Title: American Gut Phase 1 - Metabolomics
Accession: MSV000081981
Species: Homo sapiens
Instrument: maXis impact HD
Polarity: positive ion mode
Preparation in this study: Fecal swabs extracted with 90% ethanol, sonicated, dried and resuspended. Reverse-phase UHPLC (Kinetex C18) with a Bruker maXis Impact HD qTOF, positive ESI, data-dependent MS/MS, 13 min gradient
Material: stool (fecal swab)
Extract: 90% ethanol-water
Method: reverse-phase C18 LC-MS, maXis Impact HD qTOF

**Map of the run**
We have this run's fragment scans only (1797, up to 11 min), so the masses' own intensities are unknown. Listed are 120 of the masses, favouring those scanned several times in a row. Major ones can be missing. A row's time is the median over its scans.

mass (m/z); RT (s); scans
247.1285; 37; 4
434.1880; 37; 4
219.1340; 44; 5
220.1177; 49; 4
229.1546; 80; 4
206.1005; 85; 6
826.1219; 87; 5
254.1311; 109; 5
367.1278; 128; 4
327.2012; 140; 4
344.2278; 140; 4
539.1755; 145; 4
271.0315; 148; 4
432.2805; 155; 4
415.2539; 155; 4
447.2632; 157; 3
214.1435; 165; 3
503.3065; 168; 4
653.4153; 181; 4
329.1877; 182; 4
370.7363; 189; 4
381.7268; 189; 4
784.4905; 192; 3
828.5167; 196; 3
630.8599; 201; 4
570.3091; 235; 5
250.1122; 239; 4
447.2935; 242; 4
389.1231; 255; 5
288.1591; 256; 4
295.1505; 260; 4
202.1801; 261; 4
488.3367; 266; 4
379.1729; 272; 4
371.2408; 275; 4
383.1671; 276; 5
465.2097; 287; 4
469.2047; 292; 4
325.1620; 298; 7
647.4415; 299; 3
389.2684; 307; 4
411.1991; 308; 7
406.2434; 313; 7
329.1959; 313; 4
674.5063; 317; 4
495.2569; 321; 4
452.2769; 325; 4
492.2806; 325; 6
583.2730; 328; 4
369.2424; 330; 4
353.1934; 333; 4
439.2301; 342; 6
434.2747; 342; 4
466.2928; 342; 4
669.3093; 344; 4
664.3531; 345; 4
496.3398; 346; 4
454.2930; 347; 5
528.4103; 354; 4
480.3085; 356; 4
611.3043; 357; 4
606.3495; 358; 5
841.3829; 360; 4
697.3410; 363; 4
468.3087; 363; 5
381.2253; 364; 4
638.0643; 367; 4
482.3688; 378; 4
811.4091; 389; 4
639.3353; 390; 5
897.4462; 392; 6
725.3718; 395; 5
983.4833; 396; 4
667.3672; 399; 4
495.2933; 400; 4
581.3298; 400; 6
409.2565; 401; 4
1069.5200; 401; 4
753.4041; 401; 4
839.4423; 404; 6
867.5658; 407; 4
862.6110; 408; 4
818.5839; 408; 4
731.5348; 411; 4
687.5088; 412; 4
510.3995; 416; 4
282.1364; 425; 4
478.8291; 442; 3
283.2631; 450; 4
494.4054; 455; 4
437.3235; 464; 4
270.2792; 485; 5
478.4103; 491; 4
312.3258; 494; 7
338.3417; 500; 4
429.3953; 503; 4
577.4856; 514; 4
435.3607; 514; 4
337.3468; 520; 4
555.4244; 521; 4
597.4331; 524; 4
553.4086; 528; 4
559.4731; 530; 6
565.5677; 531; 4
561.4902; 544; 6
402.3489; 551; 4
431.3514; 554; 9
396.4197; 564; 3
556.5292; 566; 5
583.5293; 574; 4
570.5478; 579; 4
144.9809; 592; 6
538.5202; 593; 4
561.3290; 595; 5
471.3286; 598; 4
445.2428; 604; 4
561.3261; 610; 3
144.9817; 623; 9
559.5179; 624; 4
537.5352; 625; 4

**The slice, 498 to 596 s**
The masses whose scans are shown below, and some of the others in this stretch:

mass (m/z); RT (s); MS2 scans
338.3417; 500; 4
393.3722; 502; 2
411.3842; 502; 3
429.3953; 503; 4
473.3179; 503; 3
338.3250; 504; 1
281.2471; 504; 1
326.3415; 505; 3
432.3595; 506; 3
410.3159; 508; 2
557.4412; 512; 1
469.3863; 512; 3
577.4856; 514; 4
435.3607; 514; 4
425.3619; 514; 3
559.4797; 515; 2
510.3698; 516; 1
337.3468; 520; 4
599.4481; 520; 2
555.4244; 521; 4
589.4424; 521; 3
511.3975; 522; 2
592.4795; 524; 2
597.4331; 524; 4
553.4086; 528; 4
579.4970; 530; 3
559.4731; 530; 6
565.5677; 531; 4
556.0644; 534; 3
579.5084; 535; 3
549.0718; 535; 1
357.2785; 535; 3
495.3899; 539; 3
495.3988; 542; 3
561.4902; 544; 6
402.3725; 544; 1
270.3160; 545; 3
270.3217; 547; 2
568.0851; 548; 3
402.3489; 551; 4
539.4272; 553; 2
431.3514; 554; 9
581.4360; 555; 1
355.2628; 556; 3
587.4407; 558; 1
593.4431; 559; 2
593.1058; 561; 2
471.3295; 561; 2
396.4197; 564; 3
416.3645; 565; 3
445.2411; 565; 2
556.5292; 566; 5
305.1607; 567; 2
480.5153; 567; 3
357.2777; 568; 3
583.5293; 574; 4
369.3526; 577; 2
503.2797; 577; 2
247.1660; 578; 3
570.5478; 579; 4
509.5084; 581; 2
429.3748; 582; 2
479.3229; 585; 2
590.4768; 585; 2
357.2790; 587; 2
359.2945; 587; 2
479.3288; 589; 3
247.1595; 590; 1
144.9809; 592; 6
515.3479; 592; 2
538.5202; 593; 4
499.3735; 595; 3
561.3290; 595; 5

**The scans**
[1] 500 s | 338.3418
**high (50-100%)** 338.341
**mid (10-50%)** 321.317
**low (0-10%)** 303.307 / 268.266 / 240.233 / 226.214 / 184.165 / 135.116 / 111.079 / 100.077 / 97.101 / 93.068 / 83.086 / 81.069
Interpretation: The ion is C22H44NO+.

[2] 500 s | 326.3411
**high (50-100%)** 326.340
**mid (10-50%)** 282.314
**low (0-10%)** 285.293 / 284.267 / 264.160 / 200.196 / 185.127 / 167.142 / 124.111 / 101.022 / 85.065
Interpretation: Best ion formula, uncertain: C21H44NO+.

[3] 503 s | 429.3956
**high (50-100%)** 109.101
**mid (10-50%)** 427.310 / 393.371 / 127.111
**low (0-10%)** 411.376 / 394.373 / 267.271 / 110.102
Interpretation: The ion is C26H53O4+. A better scan would help confirm this.
Peaks: 393.371 = C26H49O2+ (2 H2O lost); 127.111 = C8H15O+; 109.101 = C8H13+

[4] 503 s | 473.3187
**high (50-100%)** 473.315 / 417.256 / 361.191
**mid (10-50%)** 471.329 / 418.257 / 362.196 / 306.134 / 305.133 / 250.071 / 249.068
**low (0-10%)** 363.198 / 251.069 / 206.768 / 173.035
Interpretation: Ion C29H46O3P+, likely [M+H]+ of C29H45O3P; structure open. Class: Benzene and substituted derivatives. A better scan would help confirm this.
Peaks: 473.315 = C29H46O3P+ (precursor); 417.256 = C25H38O3P+ (C4H8 lost); 361.191 = C21H30O3P+; 249.068 = C13H14O3P+; 173.035 = C7H10O3P+
Structure candidates for C29H45O3P [M+H]+, most likely first: bis(2,4-ditert-butylphenyl) methyl phosphite, COP(Oc1ccc(C(C)(C)C)cc1C(C)(C)C)Oc1ccc(C(C)(C)C)cc1C(C)(C)C 0.24; CC(C)(C)c1ccc(OP(C)(=O)Oc2ccc(C(C)(C)C)cc2C(C)(C)C)c(C(C)(C)C)c1 0.07; Cc1cc(C(C)(C)C)c(OP(O)Oc2ccc(C(C)(C)C)cc2C(C)(C)C)c(C(C)(C)C)c1 0.03; not listed 0.66

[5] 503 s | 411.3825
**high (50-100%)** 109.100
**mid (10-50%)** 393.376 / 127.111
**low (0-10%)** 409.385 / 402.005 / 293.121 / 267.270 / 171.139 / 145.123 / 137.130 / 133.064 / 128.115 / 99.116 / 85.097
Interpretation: Ion C26H51O3+, likely [M+H]+ of C26H50O3; structure open. A better scan would help confirm this.
Peaks: 171.139 = C10H19O2+; 127.111 = C8H15O+; 109.100 = C8H13+; 99.116 = C7H15+

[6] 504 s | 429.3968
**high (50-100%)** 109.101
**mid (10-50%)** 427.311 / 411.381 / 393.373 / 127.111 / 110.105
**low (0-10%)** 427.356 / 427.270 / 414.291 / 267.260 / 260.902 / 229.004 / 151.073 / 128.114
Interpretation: Best ion formula, uncertain: C26H53O4+. A better scan would help confirm this.
Peaks: 411.381 = C26H51O3+ (H2O lost); 393.373 = C26H49O2+ (2 H2O lost); 127.111 = C8H15O+; 109.101 = C8H13+

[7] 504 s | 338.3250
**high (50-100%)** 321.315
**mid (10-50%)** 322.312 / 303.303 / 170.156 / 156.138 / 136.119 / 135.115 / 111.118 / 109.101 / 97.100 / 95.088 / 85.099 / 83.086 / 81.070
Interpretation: Fragments with one fitting formula: 109.101 C8H13+, 97.100 C7H13+, 83.086 C6H11+, 81.070 C6H9+.

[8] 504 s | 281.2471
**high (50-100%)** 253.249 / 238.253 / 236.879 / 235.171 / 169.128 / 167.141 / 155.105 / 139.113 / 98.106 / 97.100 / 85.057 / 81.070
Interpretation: The ion is C18H33O2+. A better scan would help confirm this. Much of the strong signal is not assigned to this ion.

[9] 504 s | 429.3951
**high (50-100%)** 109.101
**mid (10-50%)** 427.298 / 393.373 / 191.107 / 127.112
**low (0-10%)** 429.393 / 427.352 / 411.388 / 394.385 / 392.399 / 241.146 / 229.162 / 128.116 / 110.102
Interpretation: Best ion formula, uncertain: C26H53O4+. A better scan would help confirm this.
Peaks: 429.393 = C26H53O4+ (precursor); 393.373 = C26H49O2+ (2 H2O lost); 127.112 = C8H15O+; 109.101 = C8H13+

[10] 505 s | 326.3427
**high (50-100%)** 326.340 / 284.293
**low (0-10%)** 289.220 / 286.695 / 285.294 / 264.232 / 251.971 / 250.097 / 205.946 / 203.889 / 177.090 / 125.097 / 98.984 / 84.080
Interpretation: The ion is C21H44NO+. A better scan would help confirm this.
Peaks: 326.340 = C21H44NO+ (precursor); 284.293 = C18H38NO+ (C3H6 lost); 84.080 = C5H10N+
Structure candidates for C21H43NO [M+H]+, most likely first: N-propyloctadecanamide, CCCCCCCCCCCCCCCCCC(=O)NCCC 0.13; not listed 0.87

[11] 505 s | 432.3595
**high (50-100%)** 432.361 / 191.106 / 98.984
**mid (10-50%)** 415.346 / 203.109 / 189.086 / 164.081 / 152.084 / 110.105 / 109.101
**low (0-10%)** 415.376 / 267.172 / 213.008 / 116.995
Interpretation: Fragments with one fitting formula: 109.101 C8H13+.

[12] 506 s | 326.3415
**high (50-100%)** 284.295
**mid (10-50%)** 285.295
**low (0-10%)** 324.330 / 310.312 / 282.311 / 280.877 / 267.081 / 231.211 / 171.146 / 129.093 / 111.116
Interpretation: Precursor loses C3H6 to 284.295. Tentative formulas, best first: C21H44NO+ 0.61. The first would be C21H43NO as [M+H]+. If C21H44NO+: fragment formulas: 284.295 C18H38NO+, 111.116 C8H15+.

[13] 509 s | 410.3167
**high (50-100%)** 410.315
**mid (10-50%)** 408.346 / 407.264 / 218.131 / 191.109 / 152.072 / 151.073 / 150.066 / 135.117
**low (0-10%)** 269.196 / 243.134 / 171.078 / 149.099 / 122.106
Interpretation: Fragments with one fitting formula: 135.117 C10H15+.

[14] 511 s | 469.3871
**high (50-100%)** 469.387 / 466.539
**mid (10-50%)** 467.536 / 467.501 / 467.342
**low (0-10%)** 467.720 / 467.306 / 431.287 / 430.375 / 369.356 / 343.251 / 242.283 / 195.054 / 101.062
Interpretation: Best ion formula, uncertain: C26H54NaO5+. Another ion of the same compound would help confirm this. Much of the strong signal is not assigned to this ion.

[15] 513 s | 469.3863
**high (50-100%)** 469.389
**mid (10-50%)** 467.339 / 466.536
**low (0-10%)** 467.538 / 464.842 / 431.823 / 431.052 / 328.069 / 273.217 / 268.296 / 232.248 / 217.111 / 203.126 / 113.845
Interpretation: Best ion formula, uncertain: C26H54NaO5+. Another ion of the same compound would help confirm this.

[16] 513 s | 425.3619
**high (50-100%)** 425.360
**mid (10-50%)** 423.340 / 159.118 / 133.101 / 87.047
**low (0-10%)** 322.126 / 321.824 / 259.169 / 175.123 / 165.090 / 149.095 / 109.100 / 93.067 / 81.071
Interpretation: Best ion formula, uncertain: C26H49O4+. A better scan would help confirm this.

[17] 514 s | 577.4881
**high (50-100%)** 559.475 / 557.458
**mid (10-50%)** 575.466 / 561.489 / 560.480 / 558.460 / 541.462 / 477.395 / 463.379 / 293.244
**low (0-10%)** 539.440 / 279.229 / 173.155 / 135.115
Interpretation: Precursor loses H2O to 559.475.

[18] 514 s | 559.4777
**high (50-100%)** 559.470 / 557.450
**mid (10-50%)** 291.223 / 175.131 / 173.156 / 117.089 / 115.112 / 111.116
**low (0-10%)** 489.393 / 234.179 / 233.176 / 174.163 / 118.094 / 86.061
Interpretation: Fragments with one fitting formula: 111.116 C8H15+, 86.061 C4H8NO+.

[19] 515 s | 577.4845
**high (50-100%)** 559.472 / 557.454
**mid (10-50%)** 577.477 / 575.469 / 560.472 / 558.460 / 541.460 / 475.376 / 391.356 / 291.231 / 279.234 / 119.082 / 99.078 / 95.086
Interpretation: The ion is C36H65O5+. A better scan would help confirm this.

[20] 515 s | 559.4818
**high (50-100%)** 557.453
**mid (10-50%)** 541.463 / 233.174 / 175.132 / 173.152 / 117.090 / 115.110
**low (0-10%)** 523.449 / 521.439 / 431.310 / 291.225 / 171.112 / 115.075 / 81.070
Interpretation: Fragments with one fitting formula: 81.070 C6H9+.

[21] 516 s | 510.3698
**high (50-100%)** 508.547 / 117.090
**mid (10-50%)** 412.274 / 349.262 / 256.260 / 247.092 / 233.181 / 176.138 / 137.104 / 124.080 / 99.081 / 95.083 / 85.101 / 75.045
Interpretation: Fragments with one fitting formula: 99.081 C6H11O+, 85.101 C6H13+, 75.045 C3H7O2+.

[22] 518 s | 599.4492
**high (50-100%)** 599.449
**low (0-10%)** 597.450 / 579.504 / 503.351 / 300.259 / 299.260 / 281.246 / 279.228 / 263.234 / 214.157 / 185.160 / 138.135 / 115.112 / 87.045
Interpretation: Best ion formula, uncertain: C32H64NaO8+. Another ion of the same compound would help confirm this.

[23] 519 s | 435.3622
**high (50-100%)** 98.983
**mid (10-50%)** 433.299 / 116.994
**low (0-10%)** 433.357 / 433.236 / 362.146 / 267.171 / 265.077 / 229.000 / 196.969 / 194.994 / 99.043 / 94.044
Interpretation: [M+H]+ of C24H51O4P; best candidate, uncertain: Tris(2-ethylhexyl)phosphate, CCCCC(CC)COP(=O)(OCC(CC)CCCC)OCC(CC)CCCC. Class: Organic phosphoric acids and derivatives.
Peaks: 98.983 = H4O4P+
Structure candidates for C24H51O4P [M+H]+, most likely first: Tris(2-ethylhexyl)phosphate, CCCCC(CC)COP(=O)(OCC(CC)CCCC)OCC(CC)CCCC 0.64; dodecyl dihexyl phosphate, CCCCCCCCCCCCOP(=O)(OCCCCCC)OCCCCCC 0.08; trioctyl phosphate, CCCCCCCCOP(=O)(OCCCCCCCC)OCCCCCCCC 0.06; didodecyl hydrogen phosphate, CCCCCCCCCCCCOP(=O)(O)OCCCCCCCCCCCC 0.03; not listed 0.19

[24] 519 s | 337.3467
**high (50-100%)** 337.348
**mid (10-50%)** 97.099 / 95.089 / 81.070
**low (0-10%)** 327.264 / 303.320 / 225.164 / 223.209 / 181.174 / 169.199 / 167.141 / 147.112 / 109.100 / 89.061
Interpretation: Best ion formula, uncertain: C23H45O+. A better scan would help confirm this.

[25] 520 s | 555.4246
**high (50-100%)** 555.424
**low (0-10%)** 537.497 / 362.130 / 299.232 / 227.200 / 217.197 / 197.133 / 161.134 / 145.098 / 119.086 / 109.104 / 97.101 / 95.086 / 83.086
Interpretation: The ion is C30H60NaO7+. A better scan would help confirm this.

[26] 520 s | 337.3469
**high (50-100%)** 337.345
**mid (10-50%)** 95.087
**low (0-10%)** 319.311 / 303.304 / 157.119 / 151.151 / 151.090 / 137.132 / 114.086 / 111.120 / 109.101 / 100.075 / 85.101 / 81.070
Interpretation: Best ion formula, uncertain: C23H45O+. A better scan would help confirm this.

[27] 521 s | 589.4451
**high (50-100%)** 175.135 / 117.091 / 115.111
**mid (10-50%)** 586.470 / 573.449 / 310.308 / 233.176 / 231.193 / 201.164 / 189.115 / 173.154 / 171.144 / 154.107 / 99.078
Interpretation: Best ion formula, uncertain: C36H61O6+. A better scan would help confirm this.

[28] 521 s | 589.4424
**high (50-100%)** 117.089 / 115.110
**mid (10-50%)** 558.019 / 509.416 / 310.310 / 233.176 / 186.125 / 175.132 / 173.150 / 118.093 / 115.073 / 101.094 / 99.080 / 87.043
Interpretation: Best ion formula, uncertain: C36H61O6+. A better scan would help confirm this. Much of the strong signal is not assigned to this ion.

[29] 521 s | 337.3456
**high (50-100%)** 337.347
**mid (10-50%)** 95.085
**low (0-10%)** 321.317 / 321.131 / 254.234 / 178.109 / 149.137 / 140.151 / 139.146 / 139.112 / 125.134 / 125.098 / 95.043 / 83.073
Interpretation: The ion is C23H45O+. A better scan would help confirm this.

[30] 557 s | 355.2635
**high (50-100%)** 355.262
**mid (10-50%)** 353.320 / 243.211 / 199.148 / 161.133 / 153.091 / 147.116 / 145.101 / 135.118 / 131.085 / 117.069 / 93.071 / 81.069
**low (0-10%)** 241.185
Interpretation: The ion is C24H35O2+.
Peaks: 355.262 = C24H35O2+ (precursor); 243.211 = C18H27+; 199.148 = C15H19+; 161.133 = C12H17+; 153.091 = C9H13O2+; 147.116 = C11H15+; 145.101 = C11H13+; 131.085 = C10H11+; 117.069 = C9H9+; 81.069 = C6H9+

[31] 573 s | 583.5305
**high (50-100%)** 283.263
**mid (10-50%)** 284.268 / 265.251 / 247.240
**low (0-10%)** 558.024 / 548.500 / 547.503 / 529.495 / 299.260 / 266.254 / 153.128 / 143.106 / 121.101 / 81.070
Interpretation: Ion C36H71O5+, likely [M+H]+ of C36H70O5; structure open. Class: Fatty Acyls.
Peaks: 529.495 = C36H65O2+ (3 H2O lost); 283.263 = C18H35O2+; 265.251 = C18H33O+; 247.240 = C18H31+; 143.106 = C8H15O2+; 121.101 = C9H13+; 81.070 = C6H9+
Structure candidates for C36H70O5 [M+H]+, most likely first: 12-(12-hydroxyoctadecanoyloxy)octadecanoic acid, CCCCCCC(O)CCCCCCCCCCC(=O)OC(CCCCCC)CCCCCCCCCCC(=O)O 0.13; 12-(7-hydroxyoctadecanoyloxy)octadecanoic acid, CCCCCCCCCCCC(O)CCCCCC(=O)OC(CCCCCC)CCCCCCCCCCC(=O)O 0.06; not listed 0.81

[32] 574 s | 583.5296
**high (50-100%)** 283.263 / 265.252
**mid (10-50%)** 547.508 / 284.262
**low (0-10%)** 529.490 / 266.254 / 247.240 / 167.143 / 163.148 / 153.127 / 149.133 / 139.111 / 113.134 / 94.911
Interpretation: Ion C36H71O5+, likely [M+H]+ of C36H70O5; structure open. Class: Fatty Acyls.
Peaks: 547.508 = C36H67O3+ (2 H2O lost); 283.263 = C18H35O2+; 265.252 = C18H33O+; 167.143 = C11H19O+; 163.148 = C12H19+; 153.127 = C10H17O+; 149.133 = C11H17+; 139.111 = C9H15O+
Structure candidates for C36H70O5 [M+H]+, most likely first: 12-(12-hydroxyoctadecanoyloxy)octadecanoic acid, CCCCCCC(O)CCCCCCCCCCC(=O)OC(CCCCCC)CCCCCCCCCCC(=O)O 0.13; 12-(7-hydroxyoctadecanoyloxy)octadecanoic acid, CCCCCCCCCCCC(O)CCCCCC(=O)OC(CCCCCC)CCCCCCCCCCC(=O)O 0.06; not listed 0.81

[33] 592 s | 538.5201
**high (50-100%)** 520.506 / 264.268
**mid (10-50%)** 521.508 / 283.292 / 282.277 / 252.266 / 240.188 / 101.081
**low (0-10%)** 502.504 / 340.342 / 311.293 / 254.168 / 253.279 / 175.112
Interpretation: Fragments are those of a ceramide. Mass fits Cer 18:1;O2/16:0, C34H67NO3, as [M+H]+.
Peaks: 520.506 = C34H66NO2+ (H2O lost); 311.293 = C20H39O2+; 264.268 = C18H34N+; 175.112 = C12H15O+

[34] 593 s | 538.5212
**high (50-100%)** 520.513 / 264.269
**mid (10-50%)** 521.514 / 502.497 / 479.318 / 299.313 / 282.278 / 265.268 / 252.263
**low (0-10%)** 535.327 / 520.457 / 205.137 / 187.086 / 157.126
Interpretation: Fragments are those of a ceramide. Mass fits Cer 18:1;O2/16:0, C34H67NO3, as [M+H]+.
Peaks: 502.497 = C34H64NO+ (2 H2O lost); 282.278 = C18H36NO+; 264.269 = C18H34N+

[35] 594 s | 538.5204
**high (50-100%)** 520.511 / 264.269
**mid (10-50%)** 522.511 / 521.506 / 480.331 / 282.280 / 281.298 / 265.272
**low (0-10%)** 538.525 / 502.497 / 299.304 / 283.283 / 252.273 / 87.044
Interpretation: Fragments are those of a ceramide. Mass fits Cer 18:1;O2/16:0, C34H67NO3, as [M+H]+. Double-bond positions are not determined.
Peaks: 502.497 = C34H64NO+ (2 H2O lost); 282.280 = C18H36NO+; 264.269 = C18H34N+; 87.044 = C4H7O2+

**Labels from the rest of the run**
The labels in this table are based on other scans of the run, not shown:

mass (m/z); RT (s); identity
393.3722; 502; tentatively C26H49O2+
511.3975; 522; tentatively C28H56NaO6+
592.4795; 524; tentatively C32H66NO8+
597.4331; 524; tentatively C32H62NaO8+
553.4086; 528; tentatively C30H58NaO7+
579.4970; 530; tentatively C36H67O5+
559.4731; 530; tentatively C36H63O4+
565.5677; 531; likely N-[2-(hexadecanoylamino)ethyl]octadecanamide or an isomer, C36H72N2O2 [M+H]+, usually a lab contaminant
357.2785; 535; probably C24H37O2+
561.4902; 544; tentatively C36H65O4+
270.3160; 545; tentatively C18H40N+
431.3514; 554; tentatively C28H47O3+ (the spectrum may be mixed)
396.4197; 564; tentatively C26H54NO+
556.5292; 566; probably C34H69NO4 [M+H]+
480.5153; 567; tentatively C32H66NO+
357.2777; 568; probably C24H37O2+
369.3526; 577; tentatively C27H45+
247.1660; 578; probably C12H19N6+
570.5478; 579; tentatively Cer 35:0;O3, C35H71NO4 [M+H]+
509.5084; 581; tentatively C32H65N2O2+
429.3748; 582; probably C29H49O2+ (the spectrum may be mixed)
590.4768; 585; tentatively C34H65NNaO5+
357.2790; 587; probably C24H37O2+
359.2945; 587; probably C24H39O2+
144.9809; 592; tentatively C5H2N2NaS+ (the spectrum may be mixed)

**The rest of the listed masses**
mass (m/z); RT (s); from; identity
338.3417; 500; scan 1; probably C22H44NO+
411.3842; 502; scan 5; probably C26H50O3 [M+H]+
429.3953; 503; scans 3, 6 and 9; probably C26H53O4+
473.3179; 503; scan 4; probably C29H45O3P [M+H]+
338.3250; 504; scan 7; no label
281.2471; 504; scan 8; probably C18H33O2+ (the spectrum may be mixed)
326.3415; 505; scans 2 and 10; tentatively C21H44NO+
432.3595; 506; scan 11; no label
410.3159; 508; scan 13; no label
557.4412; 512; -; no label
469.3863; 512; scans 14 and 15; tentatively C26H54NaO5+ (the spectrum may be mixed)
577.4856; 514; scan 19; probably C36H65O5+
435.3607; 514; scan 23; tentatively Tris(2-ethylhexyl)phosphate, C24H51O4P [M+H]+, usually a lab contaminant
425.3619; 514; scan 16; tentatively C26H49O4+
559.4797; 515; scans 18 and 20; no label
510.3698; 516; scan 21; no label
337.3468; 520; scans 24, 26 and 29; tentatively C23H45O+
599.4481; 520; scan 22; tentatively C32H64NaO8+
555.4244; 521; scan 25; probably C30H60NaO7+
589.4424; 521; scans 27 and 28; tentatively C36H61O6+
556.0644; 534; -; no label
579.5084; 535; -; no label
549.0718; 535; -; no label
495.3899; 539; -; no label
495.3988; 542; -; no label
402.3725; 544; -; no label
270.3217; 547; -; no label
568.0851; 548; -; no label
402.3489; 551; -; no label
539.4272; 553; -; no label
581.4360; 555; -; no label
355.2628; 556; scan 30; C24H35O2+
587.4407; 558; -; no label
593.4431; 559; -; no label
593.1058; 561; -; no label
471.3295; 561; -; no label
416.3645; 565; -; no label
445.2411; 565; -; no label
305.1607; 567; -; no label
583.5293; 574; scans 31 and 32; probably C36H70O5 [M+H]+
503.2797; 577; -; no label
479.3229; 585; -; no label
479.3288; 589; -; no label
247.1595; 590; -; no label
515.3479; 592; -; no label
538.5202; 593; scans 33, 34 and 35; Cer 18:1;O2/16:0, C34H67NO3 [M+H]+
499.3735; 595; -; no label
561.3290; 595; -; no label